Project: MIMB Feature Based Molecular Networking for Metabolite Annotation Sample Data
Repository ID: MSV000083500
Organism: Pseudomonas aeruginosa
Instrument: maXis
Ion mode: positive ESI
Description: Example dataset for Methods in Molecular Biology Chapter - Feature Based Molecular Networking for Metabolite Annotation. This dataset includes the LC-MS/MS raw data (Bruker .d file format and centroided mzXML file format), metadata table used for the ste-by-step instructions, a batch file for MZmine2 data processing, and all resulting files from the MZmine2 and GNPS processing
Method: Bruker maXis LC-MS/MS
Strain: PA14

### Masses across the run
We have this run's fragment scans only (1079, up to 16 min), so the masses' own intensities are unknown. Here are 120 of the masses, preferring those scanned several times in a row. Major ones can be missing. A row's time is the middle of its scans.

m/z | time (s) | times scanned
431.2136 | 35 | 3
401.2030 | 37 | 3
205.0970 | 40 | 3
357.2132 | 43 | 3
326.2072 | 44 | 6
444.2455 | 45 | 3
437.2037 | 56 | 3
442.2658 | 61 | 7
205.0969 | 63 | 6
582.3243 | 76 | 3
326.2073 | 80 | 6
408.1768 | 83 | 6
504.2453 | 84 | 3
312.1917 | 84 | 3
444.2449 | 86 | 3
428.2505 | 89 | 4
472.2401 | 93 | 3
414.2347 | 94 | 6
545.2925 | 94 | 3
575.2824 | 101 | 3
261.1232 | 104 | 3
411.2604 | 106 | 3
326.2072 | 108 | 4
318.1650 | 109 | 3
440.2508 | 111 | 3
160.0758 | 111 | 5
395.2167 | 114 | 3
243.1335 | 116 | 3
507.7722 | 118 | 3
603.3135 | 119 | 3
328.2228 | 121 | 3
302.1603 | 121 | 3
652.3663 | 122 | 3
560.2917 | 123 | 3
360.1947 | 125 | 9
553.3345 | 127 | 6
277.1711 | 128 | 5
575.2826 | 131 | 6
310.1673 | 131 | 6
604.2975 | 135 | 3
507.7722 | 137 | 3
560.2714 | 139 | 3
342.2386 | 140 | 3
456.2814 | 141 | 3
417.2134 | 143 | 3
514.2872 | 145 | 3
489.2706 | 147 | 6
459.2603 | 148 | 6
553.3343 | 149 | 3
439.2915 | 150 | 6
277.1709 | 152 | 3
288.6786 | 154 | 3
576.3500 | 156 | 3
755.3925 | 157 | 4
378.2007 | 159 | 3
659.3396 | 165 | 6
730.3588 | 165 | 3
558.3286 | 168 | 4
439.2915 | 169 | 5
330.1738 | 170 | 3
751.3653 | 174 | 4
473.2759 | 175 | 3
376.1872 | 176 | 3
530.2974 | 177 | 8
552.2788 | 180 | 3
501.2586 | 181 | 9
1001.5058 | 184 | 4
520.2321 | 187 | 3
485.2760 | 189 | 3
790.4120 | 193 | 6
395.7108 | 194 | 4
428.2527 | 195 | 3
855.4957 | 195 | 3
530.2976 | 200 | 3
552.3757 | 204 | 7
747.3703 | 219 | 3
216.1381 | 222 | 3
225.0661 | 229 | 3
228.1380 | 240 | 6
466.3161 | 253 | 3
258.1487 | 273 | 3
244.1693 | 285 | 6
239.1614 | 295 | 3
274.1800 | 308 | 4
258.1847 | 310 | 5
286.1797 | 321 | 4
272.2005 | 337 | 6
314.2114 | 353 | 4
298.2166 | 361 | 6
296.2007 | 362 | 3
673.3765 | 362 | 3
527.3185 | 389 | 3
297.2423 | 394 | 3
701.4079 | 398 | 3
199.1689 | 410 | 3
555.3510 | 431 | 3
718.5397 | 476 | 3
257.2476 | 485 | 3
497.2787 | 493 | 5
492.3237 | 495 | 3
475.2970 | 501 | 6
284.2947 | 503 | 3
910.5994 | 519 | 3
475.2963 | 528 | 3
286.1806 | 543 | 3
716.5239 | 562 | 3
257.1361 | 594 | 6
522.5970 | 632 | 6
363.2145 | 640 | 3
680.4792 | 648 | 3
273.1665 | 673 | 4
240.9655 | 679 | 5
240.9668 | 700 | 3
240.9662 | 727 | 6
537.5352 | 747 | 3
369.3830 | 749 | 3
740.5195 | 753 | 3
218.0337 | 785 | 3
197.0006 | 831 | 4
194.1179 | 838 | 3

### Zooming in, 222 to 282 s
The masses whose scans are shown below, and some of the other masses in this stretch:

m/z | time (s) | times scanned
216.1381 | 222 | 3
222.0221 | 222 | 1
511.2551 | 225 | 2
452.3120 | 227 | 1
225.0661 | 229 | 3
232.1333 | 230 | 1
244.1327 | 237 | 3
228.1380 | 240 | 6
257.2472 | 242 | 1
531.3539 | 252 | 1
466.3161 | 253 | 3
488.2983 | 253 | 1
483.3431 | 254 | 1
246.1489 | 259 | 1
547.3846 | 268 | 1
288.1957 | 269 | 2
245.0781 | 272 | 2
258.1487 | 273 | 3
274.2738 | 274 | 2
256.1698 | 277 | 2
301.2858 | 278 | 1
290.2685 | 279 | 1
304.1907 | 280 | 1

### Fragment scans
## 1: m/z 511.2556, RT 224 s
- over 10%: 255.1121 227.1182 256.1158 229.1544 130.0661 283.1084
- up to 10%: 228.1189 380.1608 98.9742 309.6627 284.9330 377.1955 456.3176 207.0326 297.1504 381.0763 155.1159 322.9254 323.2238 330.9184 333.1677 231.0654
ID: Likely formula C27H34N4O6 ([M+H]+, ion C27H35N4O6+). A better scan would help confirm this. (p = 0.88).
Peak formulas, by exact mass: m/z 380.1608 C21H22N3O4+; m/z 283.1084 C16H15N2O3+; m/z 255.1121 C15H15N2O2+; m/z 229.1544 C11H21N2O3+; m/z 227.1182 C14H15N2O+; m/z 130.0661 C9H8N+

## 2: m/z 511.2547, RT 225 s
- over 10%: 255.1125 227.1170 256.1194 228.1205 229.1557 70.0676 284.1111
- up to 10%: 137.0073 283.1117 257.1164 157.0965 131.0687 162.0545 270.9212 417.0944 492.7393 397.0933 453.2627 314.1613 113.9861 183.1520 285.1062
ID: Likely formula C27H34N4O6 ([M+H]+, ion C27H35N4O6+). A better scan would help confirm this. (p = 0.90).
Peak formulas, by exact mass: m/z 284.1111 C11H16N4O5+•; m/z 256.1194 C12H18NO5+; m/z 255.1125 C15H15N2O2+; m/z 229.1557 C11H21N2O3+; m/z 227.1170 C14H15N2O+; m/z 162.0545 C9H8NO2+; m/z 157.0965 C7H13N2O2+

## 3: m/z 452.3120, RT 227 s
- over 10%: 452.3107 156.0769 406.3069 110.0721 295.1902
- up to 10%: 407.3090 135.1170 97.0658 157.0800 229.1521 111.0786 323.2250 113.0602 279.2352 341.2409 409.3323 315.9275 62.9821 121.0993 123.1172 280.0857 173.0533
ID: Likely formula C24H41N3O5 ([M+H]+, ion C24H42N3O5+). (p = 0.75).
Peak formulas, by exact mass: m/z 452.3107 C24H42N3O5+ precursor; m/z 406.3069 C23H40N3O3+; m/z 323.2250 C22H29NO+•; m/z 295.1902 C17H27O4+; m/z 156.0769 C6H10N3O2+; m/z 135.1170 C10H15+; m/z 123.1172 C9H15+; m/z 113.0602 C6H9O2+; m/z 110.0721 C5H8N3+; m/z 97.0658 C6H9O+
Candidates for C24H41N3O5 [M+H]+, with the chance of each: O=C(O)CCCCCCCCCCCCCCCCC(=O)NC(Cc1cnc[nH]1)C(=O)O (in silico) (0.11); none of these (0.89)

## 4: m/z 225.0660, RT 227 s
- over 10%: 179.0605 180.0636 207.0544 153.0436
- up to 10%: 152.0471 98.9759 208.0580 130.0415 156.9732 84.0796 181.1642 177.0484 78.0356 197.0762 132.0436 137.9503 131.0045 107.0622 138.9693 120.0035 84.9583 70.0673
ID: [M+H]+ of C13H8N2O2, probably phenazine-1-carboxylic acid, O=C(O)c1cccc2nc3ccccc3nc12. A better scan would help confirm this. (p = 0.78).
Peak formulas, by exact mass: m/z 207.0544 C13H7N2O+; m/z 179.0605 C12H7N2+
Candidates for C13H8N2O2 [M+H]+, with the chance of each: phenazine-1-carboxylic acid, O=C(O)c1cccc2nc3ccccc3nc12 (0.78); none of these (0.22)

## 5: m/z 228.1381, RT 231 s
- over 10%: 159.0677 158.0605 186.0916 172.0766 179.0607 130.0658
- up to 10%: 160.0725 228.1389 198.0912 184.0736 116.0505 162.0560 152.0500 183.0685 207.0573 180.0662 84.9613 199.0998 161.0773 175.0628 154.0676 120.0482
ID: Likely formula C15H17NO ([M+H]+, ion C15H18NO+). (p = 0.94). Class: Quinolines and derivatives.
Peak formulas, by exact mass: m/z 228.1389 C15H18NO+ precursor; m/z 198.0912 C13H12NO+; m/z 186.0916 C12H12NO+; m/z 172.0766 C11H10NO+; m/z 159.0677 C10H9NO+•; m/z 158.0605 C10H8NO+; m/z 130.0658 C9H8N+
Candidates for C15H17NO [M+H]+, with the chance of each: 2-[(E)-3-methylpent-2-enyl]-1H-quinolin-4-one, CCC(C)=CCc1cc(=O)c2ccccc2[nH]1 (0.18); CCCC=CCc1cc(=O)c2ccccc2[nH]1 (in silico) (0.07); none of these (0.75)

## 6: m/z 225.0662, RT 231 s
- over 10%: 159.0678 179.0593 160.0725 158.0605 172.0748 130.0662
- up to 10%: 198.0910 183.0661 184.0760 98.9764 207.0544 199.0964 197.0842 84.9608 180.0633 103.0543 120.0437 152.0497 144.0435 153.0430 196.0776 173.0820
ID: Ion formula C13H9N2O2+; adduct and structure open.

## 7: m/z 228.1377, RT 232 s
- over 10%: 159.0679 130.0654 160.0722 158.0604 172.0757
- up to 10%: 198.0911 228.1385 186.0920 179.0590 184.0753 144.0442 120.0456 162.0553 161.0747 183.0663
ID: Likely formula C15H17NO ([M+H]+, ion C15H18NO+). (p = 0.97).
Peak formulas, by exact mass: m/z 228.1385 C15H18NO+ precursor; m/z 198.0911 C13H12NO+; m/z 186.0920 C12H12NO+; m/z 184.0753 C12H10NO+; m/z 172.0757 C11H10NO+; m/z 159.0679 C10H9NO+•; m/z 158.0604 C10H8NO+; m/z 130.0654 C9H8N+
Candidates for C15H17NO [M+H]+, with the chance of each: 2-[(E)-3-methylpent-2-enyl]-1H-quinolin-4-one, CCC(C)=CCc1cc(=O)c2ccccc2[nH]1 (0.18); CCCC=CCc1cc(=O)c2ccccc2[nH]1 (in silico) (0.07); none of these (0.75)

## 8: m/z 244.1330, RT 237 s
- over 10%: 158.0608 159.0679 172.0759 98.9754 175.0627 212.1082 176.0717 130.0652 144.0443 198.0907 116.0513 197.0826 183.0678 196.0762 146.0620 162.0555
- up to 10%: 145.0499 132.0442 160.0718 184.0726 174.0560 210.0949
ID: Likely formula C15H17NO2 ([M+H]+, ion C15H18NO2+). (p = 0.76). Class: Quinolines and derivatives.
Peak formulas, by exact mass: m/z 212.1082 C14H14NO+; m/z 198.0907 C13H12NO+; m/z 197.0826 C13H11NO+•; m/z 196.0762 C13H10NO+; m/z 183.0678 C12H9NO+•; m/z 176.0717 C10H10NO2+; m/z 175.0627 C10H9NO2+•; m/z 174.0560 C10H8NO2+; m/z 172.0759 C11H10NO+; m/z 162.0555 C9H8NO2+; m/z 159.0679 C10H9NO+•; m/z 158.0608 C10H8NO+; m/z 144.0443 C9H6NO+; m/z 132.0442 C8H6NO+; m/z 130.0652 C9H8N+

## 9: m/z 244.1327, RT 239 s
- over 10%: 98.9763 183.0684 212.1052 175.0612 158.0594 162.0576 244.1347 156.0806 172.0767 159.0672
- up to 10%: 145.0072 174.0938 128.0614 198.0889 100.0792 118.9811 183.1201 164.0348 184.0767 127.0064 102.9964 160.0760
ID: Likely formula C15H17NO2 ([M+H]+, ion C15H18NO2+).

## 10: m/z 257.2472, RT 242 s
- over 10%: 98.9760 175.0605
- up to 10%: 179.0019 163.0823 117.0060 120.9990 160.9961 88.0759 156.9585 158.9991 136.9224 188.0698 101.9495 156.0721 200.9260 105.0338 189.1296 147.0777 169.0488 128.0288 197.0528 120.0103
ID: Tentative composition C16H33O2+. Some main peaks are unassigned, so the spectrum may be mixed.

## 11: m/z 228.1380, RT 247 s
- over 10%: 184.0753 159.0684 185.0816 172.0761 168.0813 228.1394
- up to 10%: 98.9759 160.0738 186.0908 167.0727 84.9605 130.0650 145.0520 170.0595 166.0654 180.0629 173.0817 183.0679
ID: Formula only (level 4): ion C15H18NO+; adduct uncertain.
Peak formulas, by exact mass: m/z 228.1394 C15H18NO+ precursor; m/z 186.0908 C12H12NO+; m/z 184.0753 C12H10NO+; m/z 172.0761 C11H10NO+; m/z 168.0813 C12H10N+; m/z 159.0684 C10H9NO+•

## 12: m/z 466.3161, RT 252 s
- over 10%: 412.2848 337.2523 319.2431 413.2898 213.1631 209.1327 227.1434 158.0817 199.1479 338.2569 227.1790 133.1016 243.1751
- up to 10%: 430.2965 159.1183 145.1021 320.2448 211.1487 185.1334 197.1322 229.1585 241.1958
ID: glycocholic acid, C26H43NO6, [M+H]+, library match (level 2). SMILES CC(CCC(=O)NCC(=O)O)C1CCC2C3C(O)CC4CC(O)CCC4(C)C3CC(O)C12C.
Peak formulas, by exact mass: m/z 412.2848 C26H38NO3+; m/z 337.2523 C24H33O+; m/z 319.2431 C24H31+; m/z 241.1958 C18H25+; m/z 229.1585 C16H21O+; m/z 227.1790 C17H23+; m/z 227.1434 C16H19O+; m/z 213.1631 C16H21+; m/z 211.1487 C16H19+; m/z 209.1327 C16H17+; m/z 199.1479 C15H19+; m/z 197.1322 C15H17+; m/z 185.1334 C14H17+; m/z 159.1183 C12H15+; m/z 158.0817 C7H12NO3+; m/z 145.1021 C11H13+; m/z 133.1016 C10H13+

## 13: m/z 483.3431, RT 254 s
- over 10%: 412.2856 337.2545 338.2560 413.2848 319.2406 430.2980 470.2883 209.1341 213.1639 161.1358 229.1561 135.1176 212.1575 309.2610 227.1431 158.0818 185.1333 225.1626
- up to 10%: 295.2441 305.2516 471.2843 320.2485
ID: Comes out with scan 12, and together they fit one molecule, C26H43NO6, as [M+H]+ there and [M+NH4]+ here. [M+NH4]+ of C26H43NO6; best candidate, uncertain: glycocholic acid, CC(CCC(=O)NCC(=O)O)C1CCC2C3C(O)CC4CC(O)CCC4(C)C3CC(O)C12C. (p = 0.64).
Peak formulas, by exact mass: m/z 430.2980 C26H40NO4+; m/z 412.2856 C26H38NO3+; m/z 338.2560 C16H36NO6+; m/z 337.2545 C24H33O+; m/z 229.1561 C11H21N2O3+; m/z 227.1431 C16H19O+; m/z 213.1639 C16H21+; m/z 212.1575 C16H20+•; m/z 209.1341 C16H17+; m/z 185.1333 C14H17+; m/z 158.0818 C7H12NO3+; m/z 135.1176 C10H15+
Candidates for C26H43NO6 [M+NH4]+, with the chance of each: glycocholic acid, CC(CCC(=O)NCC(=O)O)C1CCC2C3C(O)CC4CC(O)CCC4(C)C3CC(O)C12C (0.64); CC(CCC(=O)NCC(=O)O)C1CCC2C3(O)CCC4CC(O)CCC4(C)C3CC(O)C12C (0.04); glycohyocholic acid, CC(CCC(=O)NCC(=O)O)C1CCC2C3C(O)C(O)C4CC(O)CCC4(C)C3CCC12C (0.03); none of these (0.29)

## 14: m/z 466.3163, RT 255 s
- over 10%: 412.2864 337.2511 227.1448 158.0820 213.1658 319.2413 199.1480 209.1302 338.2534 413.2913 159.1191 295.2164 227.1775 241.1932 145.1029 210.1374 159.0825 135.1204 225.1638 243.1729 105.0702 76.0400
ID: Tentative: glycocholic acid (C26H43NO6, [M+H]+), CC(CCC(=O)NCC(=O)O)C1CCC2C3C(O)CC4CC(O)CCC4(C)C3CC(O)C12C, or a close isomer.
Peak formulas, by exact mass: m/z 412.2864 C26H38NO3+; m/z 337.2511 C24H33O+; m/z 319.2413 C24H31+; m/z 227.1448 C16H19O+; m/z 225.1638 C17H21+; m/z 213.1658 C16H21+; m/z 199.1480 C15H19+; m/z 158.0820 C7H12NO3+; m/z 105.0702 C8H9+; m/z 76.0400 C2H6NO2+

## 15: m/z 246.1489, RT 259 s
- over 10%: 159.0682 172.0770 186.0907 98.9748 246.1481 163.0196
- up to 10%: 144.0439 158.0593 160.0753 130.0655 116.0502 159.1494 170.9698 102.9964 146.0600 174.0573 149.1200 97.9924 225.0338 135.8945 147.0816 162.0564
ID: Likely formula C15H19NO2 ([M+H]+, ion C15H20NO2+). (p = 0.83).
Peak formulas, by exact mass: m/z 246.1481 C15H20NO2+ precursor; m/z 186.0907 C12H12NO+; m/z 172.0770 C11H10NO+; m/z 162.0564 C9H8NO2+; m/z 160.0753 C10H10NO+; m/z 159.0682 C10H9NO+•; m/z 158.0593 C10H8NO+; m/z 147.0816 C10H11O+; m/z 146.0600 C9H8NO+; m/z 144.0439 C9H6NO+; m/z 130.0655 C9H8N+; m/z 116.0502 C8H6N+

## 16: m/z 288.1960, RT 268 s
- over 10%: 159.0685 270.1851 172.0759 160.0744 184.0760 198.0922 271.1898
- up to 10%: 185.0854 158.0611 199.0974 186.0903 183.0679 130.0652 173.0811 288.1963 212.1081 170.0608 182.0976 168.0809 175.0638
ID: Ion formula C18H26NO2+; adduct and structure open. A better scan would help confirm this. (p = 0.93).
Peak formulas, by exact mass: m/z 288.1963 C18H26NO2+ precursor; m/z 270.1851 C18H24NO+; m/z 172.0759 C11H10NO+; m/z 159.0685 C10H9NO+•; m/z 158.0611 C10H8NO+; m/z 130.0652 C9H8N+

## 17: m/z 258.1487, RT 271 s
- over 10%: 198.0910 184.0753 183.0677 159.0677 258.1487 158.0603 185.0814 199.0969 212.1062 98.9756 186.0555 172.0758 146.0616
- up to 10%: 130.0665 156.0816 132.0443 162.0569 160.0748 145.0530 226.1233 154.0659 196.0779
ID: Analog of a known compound (CCCCCC=CCc1c(C)c(O)c2ccccc2[n+]1[O-]); mass difference -28.0313, -C2H4. Ion C16H20NO2+, neutral C16H19NO2. The link is tentative.
Peak formulas, by exact mass: m/z 258.1487 C16H20NO2+ precursor; m/z 226.1233 C15H16NO+; m/z 212.1062 C14H14NO+; m/z 198.0910 C13H12NO+; m/z 186.0555 C11H8NO2+; m/z 184.0753 C12H10NO+; m/z 183.0677 C12H9NO+•; m/z 172.0758 C11H10NO+; m/z 159.0677 C10H9NO+•; m/z 158.0603 C10H8NO+; m/z 156.0816 C11H10N+; m/z 132.0443 C8H6NO+; m/z 130.0665 C9H8N+

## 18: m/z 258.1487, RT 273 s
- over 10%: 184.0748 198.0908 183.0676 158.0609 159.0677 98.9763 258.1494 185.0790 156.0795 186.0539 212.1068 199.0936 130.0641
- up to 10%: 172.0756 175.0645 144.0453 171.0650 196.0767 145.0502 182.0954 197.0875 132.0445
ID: Mass differences fit C2H6O to 212.1068. Formula candidates: C16H20NO2+ 0.93. Top candidate: [M+H]+ of C16H19NO2. Assuming C16H20NO2+: fragment formulas: 212.1068 C14H14NO+, 198.0908 C13H12NO+, 196.0767 C13H10NO+, 184.0748 C12H10NO+, 172.0756 C11H10NO+, 158.0609 C10H8NO+, 144.0453 C9H6NO+, 132.0445 C8H6NO+. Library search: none.

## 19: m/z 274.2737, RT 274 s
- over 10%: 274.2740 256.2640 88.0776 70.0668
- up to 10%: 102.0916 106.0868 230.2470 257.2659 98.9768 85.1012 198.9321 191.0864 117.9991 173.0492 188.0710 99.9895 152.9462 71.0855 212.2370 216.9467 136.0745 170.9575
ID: Tentatively Lauryldiethanolamine, CCCCCCCCCCCCN(CCO)CCO or a related isomer (C16H35NO2, [M+H]+).

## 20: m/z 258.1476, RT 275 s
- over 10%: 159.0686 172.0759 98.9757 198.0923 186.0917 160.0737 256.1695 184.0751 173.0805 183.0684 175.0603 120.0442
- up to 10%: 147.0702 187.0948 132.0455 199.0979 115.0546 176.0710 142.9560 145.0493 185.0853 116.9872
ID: Likely formula C16H19NO2 ([M+H]+, ion C16H20NO2+). (p = 0.89).
Peak formulas, by exact mass: m/z 198.0923 C13H12NO+; m/z 186.0917 C12H12NO+; m/z 184.0751 C12H10NO+; m/z 183.0684 C12H9NO+•; m/z 176.0710 C10H10NO2+; m/z 172.0759 C11H10NO+; m/z 159.0686 C10H9NO+•; m/z 132.0455 C8H6NO+; m/z 120.0442 C7H6NO+; m/z 115.0546 C9H7+
Candidates for C16H19NO2 [M+H]+, with the chance of each: CC(=O)CCCCCc1cc(=O)c2ccccc2[nH]1 (in silico) (0.11); O=CCCCCCCc1cc(=O)c2ccccc2[nH]1 (in silico) (0.04); none of these (0.85)

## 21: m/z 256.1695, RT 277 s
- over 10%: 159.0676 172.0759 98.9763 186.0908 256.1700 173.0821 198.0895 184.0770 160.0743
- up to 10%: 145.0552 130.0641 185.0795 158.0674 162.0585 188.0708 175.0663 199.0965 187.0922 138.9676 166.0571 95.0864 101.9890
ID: Ion formula C17H22NO+; adduct and structure open. (p = 1.00).
Peak formulas, by exact mass: m/z 256.1700 C17H22NO+ precursor; m/z 186.0908 C12H12NO+; m/z 184.0770 C12H10NO+; m/z 172.0759 C11H10NO+; m/z 159.0676 C10H9NO+•

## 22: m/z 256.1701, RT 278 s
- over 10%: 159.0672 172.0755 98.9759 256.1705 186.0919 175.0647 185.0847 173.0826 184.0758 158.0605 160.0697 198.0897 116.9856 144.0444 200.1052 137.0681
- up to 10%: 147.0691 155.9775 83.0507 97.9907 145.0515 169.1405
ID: Ion formula C17H22NO+; adduct and structure open. (p = 0.97).
Peak formulas, by exact mass: m/z 256.1705 C17H22NO+ precursor; m/z 186.0919 C12H12NO+; m/z 185.0847 C12H11NO+•; m/z 184.0758 C12H10NO+; m/z 172.0755 C11H10NO+; m/z 159.0672 C10H9NO+•; m/z 158.0605 C10H8NO+; m/z 144.0444 C9H6NO+

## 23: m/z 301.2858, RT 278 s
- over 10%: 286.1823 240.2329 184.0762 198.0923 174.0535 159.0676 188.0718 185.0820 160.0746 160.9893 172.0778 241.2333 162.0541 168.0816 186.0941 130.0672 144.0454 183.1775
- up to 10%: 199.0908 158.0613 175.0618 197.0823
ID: No formula scored well. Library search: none.

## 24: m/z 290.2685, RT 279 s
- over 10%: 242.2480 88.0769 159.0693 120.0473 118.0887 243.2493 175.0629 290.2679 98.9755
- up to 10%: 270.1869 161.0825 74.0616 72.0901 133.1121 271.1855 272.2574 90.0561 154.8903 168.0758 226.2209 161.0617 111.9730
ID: Likely formula C16H35NO3 ([M+H]+, ion C16H36NO3+). (p = 0.80).
Peak formulas, by exact mass: m/z 290.2679 C16H36NO3+ precursor; m/z 272.2574 C16H34NO2+; m/z 242.2480 C15H32NO+; m/z 90.0561 C3H8NO2+; m/z 88.0769 C4H10NO+

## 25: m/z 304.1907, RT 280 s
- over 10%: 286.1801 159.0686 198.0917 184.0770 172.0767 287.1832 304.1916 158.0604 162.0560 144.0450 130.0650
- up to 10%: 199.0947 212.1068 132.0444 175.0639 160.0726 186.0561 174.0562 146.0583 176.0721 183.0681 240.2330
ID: Ion formula C18H26NO3+; adduct and structure open. (p = 0.97).
Peak formulas, by exact mass: m/z 304.1916 C18H26NO3+ precursor; m/z 286.1801 C18H24NO2+; m/z 176.0721 C10H10NO2+; m/z 174.0562 C10H8NO2+; m/z 172.0767 C11H10NO+; m/z 162.0560 C9H8NO2+; m/z 159.0686 C10H9NO+•; m/z 158.0604 C10H8NO+; m/z 144.0450 C9H6NO+; m/z 132.0444 C8H6NO+; m/z 130.0650 C9H8N+

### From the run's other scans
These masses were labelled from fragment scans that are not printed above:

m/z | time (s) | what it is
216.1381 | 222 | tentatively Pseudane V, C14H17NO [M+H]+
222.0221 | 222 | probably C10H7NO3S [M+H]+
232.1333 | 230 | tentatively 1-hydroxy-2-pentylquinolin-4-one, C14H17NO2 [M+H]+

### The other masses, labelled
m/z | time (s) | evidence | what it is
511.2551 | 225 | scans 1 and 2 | probably C27H34N4O6 [M+H]+
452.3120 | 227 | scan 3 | probably C24H41N3O5 [M+H]+
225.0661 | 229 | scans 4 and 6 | likely phenazine-1-carboxylic acid, C13H8N2O2 [M+H]+
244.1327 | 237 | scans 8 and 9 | probably C15H17NO2 [M+H]+
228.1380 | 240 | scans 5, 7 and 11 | probably C15H17NO [M+H]+
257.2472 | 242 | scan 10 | tentatively C16H33O2+ (the spectrum may be mixed)
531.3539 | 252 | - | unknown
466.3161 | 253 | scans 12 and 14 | putatively glycocholic acid, C26H43NO6 [M+H]+
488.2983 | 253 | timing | probably [M+Na]+ of the molecule that gives 466.3161 (putatively glycocholic acid)
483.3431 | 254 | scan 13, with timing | probably [M+NH4]+ of the molecule that gives 466.3161 (putatively glycocholic acid)
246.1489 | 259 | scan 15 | probably C15H19NO2 [M+H]+
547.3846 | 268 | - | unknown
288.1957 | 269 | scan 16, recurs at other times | probably C18H26NO2+ (perhaps background, or a peak's tail)
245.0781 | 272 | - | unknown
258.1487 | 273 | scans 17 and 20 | probably C16H19NO2 [M+H]+
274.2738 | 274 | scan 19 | tentatively Lauryldiethanolamine or an isomer, C16H35NO2 [M+H]+, usually a lab contaminant
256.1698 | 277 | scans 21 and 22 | C17H22NO+
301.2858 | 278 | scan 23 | unknown
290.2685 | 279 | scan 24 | probably C16H35NO3 [M+H]+
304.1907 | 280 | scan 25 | C18H26NO3+

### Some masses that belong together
- At 253 s, 3 masses probably come from one molecule, putatively glycocholic acid (C26H43NO6): 466.3161 [M+H]+, 488.2983 [M+Na]+ and 483.3431 [M+NH4]+.